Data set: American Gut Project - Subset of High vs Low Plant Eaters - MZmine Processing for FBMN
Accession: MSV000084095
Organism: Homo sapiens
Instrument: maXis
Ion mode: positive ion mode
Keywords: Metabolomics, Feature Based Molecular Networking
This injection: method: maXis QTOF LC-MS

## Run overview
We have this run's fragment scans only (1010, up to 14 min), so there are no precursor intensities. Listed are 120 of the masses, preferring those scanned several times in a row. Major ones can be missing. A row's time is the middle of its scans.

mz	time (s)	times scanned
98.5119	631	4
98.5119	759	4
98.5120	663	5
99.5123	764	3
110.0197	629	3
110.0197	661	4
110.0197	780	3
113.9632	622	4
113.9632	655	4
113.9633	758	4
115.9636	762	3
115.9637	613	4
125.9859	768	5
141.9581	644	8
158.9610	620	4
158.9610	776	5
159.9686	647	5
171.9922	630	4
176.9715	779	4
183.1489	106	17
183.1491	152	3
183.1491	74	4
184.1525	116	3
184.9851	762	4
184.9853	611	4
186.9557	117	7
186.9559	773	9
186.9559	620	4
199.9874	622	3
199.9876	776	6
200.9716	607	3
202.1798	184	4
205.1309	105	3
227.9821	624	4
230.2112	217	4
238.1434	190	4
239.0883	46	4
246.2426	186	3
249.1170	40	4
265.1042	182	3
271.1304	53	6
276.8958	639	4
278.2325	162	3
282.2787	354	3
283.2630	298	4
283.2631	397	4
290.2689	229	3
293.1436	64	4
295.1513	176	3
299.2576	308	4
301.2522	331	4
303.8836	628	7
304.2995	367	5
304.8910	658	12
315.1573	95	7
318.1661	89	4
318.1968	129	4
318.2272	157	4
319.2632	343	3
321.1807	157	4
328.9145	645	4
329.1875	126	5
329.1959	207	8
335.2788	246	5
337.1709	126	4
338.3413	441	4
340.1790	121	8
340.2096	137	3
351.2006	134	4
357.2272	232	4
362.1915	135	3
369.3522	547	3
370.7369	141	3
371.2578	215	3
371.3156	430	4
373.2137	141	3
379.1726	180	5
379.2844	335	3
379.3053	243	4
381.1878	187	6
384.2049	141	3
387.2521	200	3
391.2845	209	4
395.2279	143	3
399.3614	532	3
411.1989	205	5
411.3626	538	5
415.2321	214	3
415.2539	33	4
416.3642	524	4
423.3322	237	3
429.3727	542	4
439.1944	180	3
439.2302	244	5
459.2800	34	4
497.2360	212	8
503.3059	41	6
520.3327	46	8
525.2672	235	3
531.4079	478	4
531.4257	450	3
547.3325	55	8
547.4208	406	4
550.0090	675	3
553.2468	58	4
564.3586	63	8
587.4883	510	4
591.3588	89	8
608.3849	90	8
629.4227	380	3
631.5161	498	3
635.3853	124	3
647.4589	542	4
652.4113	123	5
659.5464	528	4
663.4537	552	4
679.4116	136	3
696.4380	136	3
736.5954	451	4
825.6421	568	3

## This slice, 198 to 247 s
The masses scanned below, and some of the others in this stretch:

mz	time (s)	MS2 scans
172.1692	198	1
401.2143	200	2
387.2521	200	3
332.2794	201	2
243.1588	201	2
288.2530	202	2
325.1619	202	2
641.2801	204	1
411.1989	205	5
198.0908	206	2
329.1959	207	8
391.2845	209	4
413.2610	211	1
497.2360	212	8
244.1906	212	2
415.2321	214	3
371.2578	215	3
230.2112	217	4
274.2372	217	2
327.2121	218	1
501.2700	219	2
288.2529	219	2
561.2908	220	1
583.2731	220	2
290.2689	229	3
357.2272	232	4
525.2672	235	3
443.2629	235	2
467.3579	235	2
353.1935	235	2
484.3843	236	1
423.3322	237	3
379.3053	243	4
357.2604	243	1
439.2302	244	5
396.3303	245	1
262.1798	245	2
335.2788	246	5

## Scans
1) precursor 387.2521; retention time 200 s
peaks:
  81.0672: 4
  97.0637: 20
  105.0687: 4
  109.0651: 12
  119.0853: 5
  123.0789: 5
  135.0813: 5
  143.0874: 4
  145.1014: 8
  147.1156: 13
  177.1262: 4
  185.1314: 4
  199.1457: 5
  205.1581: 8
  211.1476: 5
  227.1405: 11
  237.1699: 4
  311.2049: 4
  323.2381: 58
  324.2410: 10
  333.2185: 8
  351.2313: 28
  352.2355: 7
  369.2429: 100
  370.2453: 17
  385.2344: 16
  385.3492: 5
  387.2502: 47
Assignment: Tentatively 3,12-Dioxochol-4-en-24-oic Acid, CC(CCC(=O)O)C1CCC2C3CCC4=CC(=O)CCC4(C)C3CC(=O)C12C or a related isomer (C24H34O4, [M+H]+). Confidence 0.50. Likely class: Steroids and steroid derivatives.
Assigned peaks: 97.0637 C6H9O+; 105.0687 C8H9+; 109.0651 C7H9O+; 119.0853 C9H11+; 145.1014 C11H13+; 147.1156 C11H15+; 177.1262 C12H17O+; 185.1314 C14H17+; 205.1581 C14H21O+; 211.1476 C16H19+; 333.2185 C24H29O+ loss of 3 H2O; 351.2313 C24H31O2+ loss of 2 H2O; 369.2429 C24H33O3+ loss of H2O; 387.2502 C24H35O4+ precursor
Candidates for C24H34O4 [M+H]+, with the chance of each: 40% 3,12-Dioxochol-4-en-24-oic Acid, CC(CCC(=O)O)C1CCC2C3CCC4=CC(=O)CCC4(C)C3CC(=O)C12C; 3% CC12CCC(=O)C=C1CCC1C2CCC2(C)C1C1CCC1C2(O)CCC(=O)O; 57% none of these

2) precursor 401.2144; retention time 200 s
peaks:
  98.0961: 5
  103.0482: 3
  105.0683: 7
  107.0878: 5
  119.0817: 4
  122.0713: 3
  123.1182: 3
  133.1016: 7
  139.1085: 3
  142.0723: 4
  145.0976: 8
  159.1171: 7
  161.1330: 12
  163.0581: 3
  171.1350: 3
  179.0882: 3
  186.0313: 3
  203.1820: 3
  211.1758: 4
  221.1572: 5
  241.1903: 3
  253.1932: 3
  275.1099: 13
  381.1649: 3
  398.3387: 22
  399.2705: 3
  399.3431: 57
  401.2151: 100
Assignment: Ion formula C18H34NaO8+; adduct and structure open. This scan alone may not settle the call.

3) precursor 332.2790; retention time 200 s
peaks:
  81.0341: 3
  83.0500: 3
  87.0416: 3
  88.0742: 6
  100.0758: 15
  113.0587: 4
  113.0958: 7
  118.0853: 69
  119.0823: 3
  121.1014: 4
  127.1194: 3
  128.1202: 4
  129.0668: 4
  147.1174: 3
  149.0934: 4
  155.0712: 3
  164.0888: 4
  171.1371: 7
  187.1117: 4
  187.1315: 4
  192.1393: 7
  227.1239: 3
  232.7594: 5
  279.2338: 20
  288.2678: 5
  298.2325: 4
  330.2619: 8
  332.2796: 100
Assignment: Best ion formula, uncertain: C18H38NO4+. Confidence 0.59.
Assigned peaks: 81.0341 C5H5O+; 100.0758 C5H10NO+; 113.0587 C6H9O2+; 113.0958 C7H13O+; 118.0853 C5H12NO2+; 121.1014 C9H13+; 171.1371 C10H19O2+; 187.1315 C10H19O3+; 332.2796 C18H38NO4+ precursor

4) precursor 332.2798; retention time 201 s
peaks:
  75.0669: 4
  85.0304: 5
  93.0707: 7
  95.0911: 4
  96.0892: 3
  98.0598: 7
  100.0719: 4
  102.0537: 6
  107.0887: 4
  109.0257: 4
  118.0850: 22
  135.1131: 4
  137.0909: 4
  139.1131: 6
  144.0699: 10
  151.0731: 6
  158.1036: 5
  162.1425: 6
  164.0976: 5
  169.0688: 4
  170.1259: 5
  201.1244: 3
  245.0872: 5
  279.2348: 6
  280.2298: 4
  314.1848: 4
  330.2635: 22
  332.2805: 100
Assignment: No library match. Formula: undetermined. By mass alone: 118.0850 C5H12NO2+, 102.0537 C4H8NO2+, 98.0598 C5H8NO+.

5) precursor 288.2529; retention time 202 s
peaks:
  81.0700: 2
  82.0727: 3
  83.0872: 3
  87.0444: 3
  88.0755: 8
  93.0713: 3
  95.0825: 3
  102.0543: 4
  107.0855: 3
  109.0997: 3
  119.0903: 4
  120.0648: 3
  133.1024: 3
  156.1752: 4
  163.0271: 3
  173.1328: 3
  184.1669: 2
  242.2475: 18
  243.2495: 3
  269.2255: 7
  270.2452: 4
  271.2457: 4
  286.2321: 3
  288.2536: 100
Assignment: Ion formula C16H34NO3+; adduct and structure open.

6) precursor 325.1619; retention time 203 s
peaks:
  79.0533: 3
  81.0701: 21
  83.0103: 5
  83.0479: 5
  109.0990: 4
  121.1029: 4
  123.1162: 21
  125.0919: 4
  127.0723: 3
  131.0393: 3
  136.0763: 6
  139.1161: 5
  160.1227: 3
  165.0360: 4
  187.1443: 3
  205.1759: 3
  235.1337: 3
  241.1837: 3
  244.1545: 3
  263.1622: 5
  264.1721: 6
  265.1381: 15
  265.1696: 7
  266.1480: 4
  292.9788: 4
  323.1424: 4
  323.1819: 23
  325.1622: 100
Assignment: Best ion formula, uncertain: C15H26NaO6+.

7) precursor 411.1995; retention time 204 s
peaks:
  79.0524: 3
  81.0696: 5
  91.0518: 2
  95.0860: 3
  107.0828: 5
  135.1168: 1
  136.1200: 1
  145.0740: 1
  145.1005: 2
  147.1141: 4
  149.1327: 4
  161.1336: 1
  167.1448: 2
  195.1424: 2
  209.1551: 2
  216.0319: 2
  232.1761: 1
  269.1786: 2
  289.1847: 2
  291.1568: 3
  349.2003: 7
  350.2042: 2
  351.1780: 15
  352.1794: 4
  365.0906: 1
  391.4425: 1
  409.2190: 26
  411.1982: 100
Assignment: Best ion formula, uncertain: C19H32NaO8+. Confidence 0.57.
Assigned peaks: 81.0696 C6H9+; 95.0860 C7H11+; 135.1168 C10H15+; 145.1005 C11H13+; 149.1327 C11H17+; 411.1982 C19H32NaO8+ precursor

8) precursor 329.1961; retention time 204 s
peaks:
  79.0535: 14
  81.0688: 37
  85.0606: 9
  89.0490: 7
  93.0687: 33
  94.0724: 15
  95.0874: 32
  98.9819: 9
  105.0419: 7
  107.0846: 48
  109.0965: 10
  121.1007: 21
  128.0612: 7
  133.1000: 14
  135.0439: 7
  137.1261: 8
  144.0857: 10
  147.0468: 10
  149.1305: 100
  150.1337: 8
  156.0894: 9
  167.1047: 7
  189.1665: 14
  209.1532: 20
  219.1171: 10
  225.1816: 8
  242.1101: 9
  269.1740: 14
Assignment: Ion C17H29O6+, likely [M+H]+ of C17H28O6; structure open. This scan alone may not settle the call. Confidence 0.84.
Assigned peaks: 79.0535 C6H7+; 81.0688 C6H9+; 93.0687 C7H9+; 107.0846 C8H11+; 121.1007 C9H13+; 133.1000 C10H13+; 135.0439 C8H7O2+; 209.1532 C13H21O2+; 269.1740 C15H25O4+ loss of C2H4O2

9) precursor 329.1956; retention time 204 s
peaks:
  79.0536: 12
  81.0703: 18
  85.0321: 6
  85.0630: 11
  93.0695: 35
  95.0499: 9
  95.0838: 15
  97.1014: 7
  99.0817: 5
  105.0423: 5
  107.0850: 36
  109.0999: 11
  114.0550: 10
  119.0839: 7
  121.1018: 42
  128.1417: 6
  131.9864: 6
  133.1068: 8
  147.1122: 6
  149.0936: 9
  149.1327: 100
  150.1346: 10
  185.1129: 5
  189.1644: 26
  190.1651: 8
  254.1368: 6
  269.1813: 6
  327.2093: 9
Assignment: Ion C17H29O6+, likely [M+H]+ of C17H28O6; structure open. Confidence 0.84. Likely class: Carboxylic acids and derivatives. This scan alone may not settle the call.
Assigned peaks: 79.0536 C6H7+; 81.0703 C6H9+; 93.0695 C7H9+; 97.1014 C7H13+; 107.0850 C8H11+; 109.0999 C8H13+; 149.1327 C11H17+

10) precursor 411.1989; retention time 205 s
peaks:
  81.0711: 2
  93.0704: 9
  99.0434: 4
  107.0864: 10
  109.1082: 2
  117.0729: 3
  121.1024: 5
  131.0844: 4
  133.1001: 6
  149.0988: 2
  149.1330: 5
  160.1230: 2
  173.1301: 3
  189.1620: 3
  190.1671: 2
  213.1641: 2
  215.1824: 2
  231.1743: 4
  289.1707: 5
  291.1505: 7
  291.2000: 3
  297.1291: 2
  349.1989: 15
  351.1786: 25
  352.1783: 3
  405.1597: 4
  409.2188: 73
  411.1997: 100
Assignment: Ion C19H32NaO8+, likely [M+Na]+ of C19H32O8; structure open.

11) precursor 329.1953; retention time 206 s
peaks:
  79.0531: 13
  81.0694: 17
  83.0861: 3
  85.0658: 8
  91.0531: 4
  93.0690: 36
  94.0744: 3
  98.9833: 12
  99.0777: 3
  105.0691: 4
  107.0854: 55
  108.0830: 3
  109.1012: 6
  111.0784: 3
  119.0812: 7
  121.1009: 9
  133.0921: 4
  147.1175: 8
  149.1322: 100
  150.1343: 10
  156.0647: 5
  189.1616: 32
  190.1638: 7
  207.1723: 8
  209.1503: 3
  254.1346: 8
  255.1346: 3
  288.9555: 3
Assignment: Ion C17H29O6+, likely [M+H]+ of C17H28O6; structure open. Confidence 0.85. Likely class: Carboxylic acids and derivatives.
Assigned peaks: 79.0531 C6H7+; 81.0694 C6H9+; 93.0690 C7H9+; 105.0691 C8H9+; 107.0854 C8H11+; 109.1012 C8H13+; 121.1009 C9H13+; 149.1322 C11H17+

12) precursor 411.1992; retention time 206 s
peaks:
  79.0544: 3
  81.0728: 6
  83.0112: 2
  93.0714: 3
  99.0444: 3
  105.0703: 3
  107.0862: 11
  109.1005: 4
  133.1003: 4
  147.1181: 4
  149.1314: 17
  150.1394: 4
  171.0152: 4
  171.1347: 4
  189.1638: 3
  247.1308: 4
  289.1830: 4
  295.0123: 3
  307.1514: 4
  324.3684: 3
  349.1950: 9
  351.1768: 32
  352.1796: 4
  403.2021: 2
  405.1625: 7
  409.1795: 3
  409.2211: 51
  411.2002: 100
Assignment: Ion C19H32NaO8+, likely [M+Na]+ of C19H32O8; structure open.

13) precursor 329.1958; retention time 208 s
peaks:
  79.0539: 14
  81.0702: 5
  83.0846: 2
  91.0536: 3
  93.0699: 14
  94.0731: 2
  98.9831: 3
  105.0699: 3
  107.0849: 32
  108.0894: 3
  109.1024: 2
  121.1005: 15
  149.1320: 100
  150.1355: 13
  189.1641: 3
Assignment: Ion C17H29O6+, likely [M+H]+ of C17H28O6; structure open. Confidence 0.89.
Assigned peaks: 79.0539 C6H7+; 81.0702 C6H9+; 93.0699 C7H9+; 107.0849 C8H11+; 121.1005 C9H13+; 149.1320 C11H17+

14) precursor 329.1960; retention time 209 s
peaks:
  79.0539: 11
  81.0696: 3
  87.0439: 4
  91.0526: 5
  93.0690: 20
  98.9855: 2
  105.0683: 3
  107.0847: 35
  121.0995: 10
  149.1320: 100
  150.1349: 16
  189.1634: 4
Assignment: Ion C17H29O6+, likely [M+H]+ of C17H28O6; structure open. Confidence 0.89. Likely class: Carboxylic acids and derivatives.
Assigned peaks: 79.0539 C6H7+; 93.0690 C7H9+; 107.0847 C8H11+; 149.1320 C11H17+; 189.1634 C14H21+

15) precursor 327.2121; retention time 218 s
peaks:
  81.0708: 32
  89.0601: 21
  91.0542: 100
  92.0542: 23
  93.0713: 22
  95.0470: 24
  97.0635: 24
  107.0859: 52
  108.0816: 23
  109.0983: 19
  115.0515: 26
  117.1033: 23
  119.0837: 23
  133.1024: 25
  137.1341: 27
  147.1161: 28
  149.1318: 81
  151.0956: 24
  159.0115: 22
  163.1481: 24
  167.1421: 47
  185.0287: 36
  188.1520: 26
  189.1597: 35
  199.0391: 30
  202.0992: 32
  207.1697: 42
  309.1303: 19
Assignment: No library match. Formula: undetermined. By mass alone: 163.1481 C12H19+, 149.1318 C11H17+, 147.1161 C11H15+, 107.0859 C8H11+, 91.0542 C7H7+, 89.0601 C4H9O2+.

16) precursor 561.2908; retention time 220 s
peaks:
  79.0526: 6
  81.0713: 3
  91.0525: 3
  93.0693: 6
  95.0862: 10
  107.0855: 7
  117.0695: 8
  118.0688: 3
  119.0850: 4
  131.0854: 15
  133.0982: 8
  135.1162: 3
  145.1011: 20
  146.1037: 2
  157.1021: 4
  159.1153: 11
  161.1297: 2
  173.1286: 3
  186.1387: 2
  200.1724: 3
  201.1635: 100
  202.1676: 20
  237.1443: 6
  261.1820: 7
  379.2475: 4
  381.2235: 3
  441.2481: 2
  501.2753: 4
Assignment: Best ion formula, uncertain: C27H45O12+. This ion alone may not settle the call. Confidence 0.69.
Assigned peaks: 93.0693 C7H9+; 95.0862 C7H11+; 107.0855 C8H11+; 117.0695 C9H9+; 131.0854 C10H11+; 145.1011 C11H13+; 159.1153 C12H15+; 201.1635 C15H21+

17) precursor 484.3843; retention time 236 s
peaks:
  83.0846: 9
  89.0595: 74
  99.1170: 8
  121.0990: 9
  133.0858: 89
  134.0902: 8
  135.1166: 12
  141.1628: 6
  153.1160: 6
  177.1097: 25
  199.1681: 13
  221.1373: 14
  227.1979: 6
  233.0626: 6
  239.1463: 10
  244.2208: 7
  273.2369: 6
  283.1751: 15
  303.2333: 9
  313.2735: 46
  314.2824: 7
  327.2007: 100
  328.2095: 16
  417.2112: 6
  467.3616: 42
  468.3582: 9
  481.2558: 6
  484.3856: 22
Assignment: Best ion formula, uncertain: C24H54NO8+. Confidence 0.61.
Assigned peaks: 83.0846 C6H11+; 89.0595 C4H9O2+; 99.1170 C7H15+; 133.0858 C6H13O3+; 135.1166 C10H15+; 141.1628 C10H21+; 199.1681 C12H23O2+; 221.1373 C10H21O5+; 283.1751 C12H27O7+; 327.2007 C14H31O8+; 484.3856 C24H54NO8+ precursor
Candidates for C24H50O8 [M+NH4]+, with the chance of each: 33% CCCCCCCCCCOCCOCCOCCOCCOCCOCCOCCO; 67% none of these

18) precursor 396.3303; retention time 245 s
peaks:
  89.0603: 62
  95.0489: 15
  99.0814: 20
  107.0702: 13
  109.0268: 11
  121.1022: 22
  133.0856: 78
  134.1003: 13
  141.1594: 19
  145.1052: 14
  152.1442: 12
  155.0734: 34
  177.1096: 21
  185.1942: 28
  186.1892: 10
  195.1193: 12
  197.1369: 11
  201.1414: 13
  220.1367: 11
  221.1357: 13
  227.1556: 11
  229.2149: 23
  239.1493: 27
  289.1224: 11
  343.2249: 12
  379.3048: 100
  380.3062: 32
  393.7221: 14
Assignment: Best ion formula, uncertain: C20H46NO6+.

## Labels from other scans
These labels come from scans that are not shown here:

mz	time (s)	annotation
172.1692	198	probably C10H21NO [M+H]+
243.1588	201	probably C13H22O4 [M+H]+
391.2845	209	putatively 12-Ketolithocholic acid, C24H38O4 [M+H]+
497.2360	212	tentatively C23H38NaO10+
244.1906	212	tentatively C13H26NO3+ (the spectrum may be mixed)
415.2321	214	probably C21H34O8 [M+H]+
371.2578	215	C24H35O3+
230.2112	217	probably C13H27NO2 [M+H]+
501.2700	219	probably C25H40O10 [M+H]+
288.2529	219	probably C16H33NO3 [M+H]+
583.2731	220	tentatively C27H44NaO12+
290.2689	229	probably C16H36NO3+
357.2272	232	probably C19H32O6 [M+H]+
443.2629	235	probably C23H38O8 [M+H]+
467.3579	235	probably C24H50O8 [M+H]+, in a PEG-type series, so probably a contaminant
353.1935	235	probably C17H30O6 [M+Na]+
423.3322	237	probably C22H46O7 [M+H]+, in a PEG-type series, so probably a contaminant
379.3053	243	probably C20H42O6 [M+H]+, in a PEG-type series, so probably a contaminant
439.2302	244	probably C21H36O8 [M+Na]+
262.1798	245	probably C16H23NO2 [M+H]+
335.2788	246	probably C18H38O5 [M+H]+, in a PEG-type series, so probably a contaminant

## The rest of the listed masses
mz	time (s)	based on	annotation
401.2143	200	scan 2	probably C18H34NaO8+
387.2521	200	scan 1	tentatively 3,12-Dioxochol-4-en-24-oic Acid or an isomer, C24H34O4 [M+H]+
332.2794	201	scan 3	tentatively C18H38NO4+
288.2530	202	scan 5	probably C16H34NO3+
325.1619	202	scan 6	tentatively C15H26NaO6+
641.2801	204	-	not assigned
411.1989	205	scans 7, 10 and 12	probably C19H32O8 [M+Na]+
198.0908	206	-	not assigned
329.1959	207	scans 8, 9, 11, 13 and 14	probably C17H28O6 [M+H]+
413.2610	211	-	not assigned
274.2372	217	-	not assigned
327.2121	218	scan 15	not assigned
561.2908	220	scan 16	tentatively C27H45O12+
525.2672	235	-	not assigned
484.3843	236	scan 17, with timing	probably [M+NH4]+ of the molecule that gives 467.3579 (C24H50O8), in a PEG-type series, so probably a contaminant
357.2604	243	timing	probably [M+Na]+ of the molecule that gives 335.2788 (C18H38O5), in a PEG-type series, so probably a contaminant
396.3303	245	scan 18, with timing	probably [M+NH4]+ of the molecule that gives 379.3053 (C20H42O6), in a PEG-type series, so probably a contaminant

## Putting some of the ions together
- At 235 s, 2 masses probably come from one molecule, C24H50O8, in a PEG-type series, so probably a contaminant: 467.3579 [M+H]+ and 484.3843 [M+NH4]+.
- At 243 s, 2 masses probably come from one molecule, C20H42O6, in a PEG-type series, so probably a contaminant: 379.3053 [M+H]+ and 396.3303 [M+NH4]+.
- At 246 s, 2 masses probably come from one molecule, C18H38O5, in a PEG-type series, so probably a contaminant: 335.2788 [M+H]+ and 357.2604 [M+Na]+.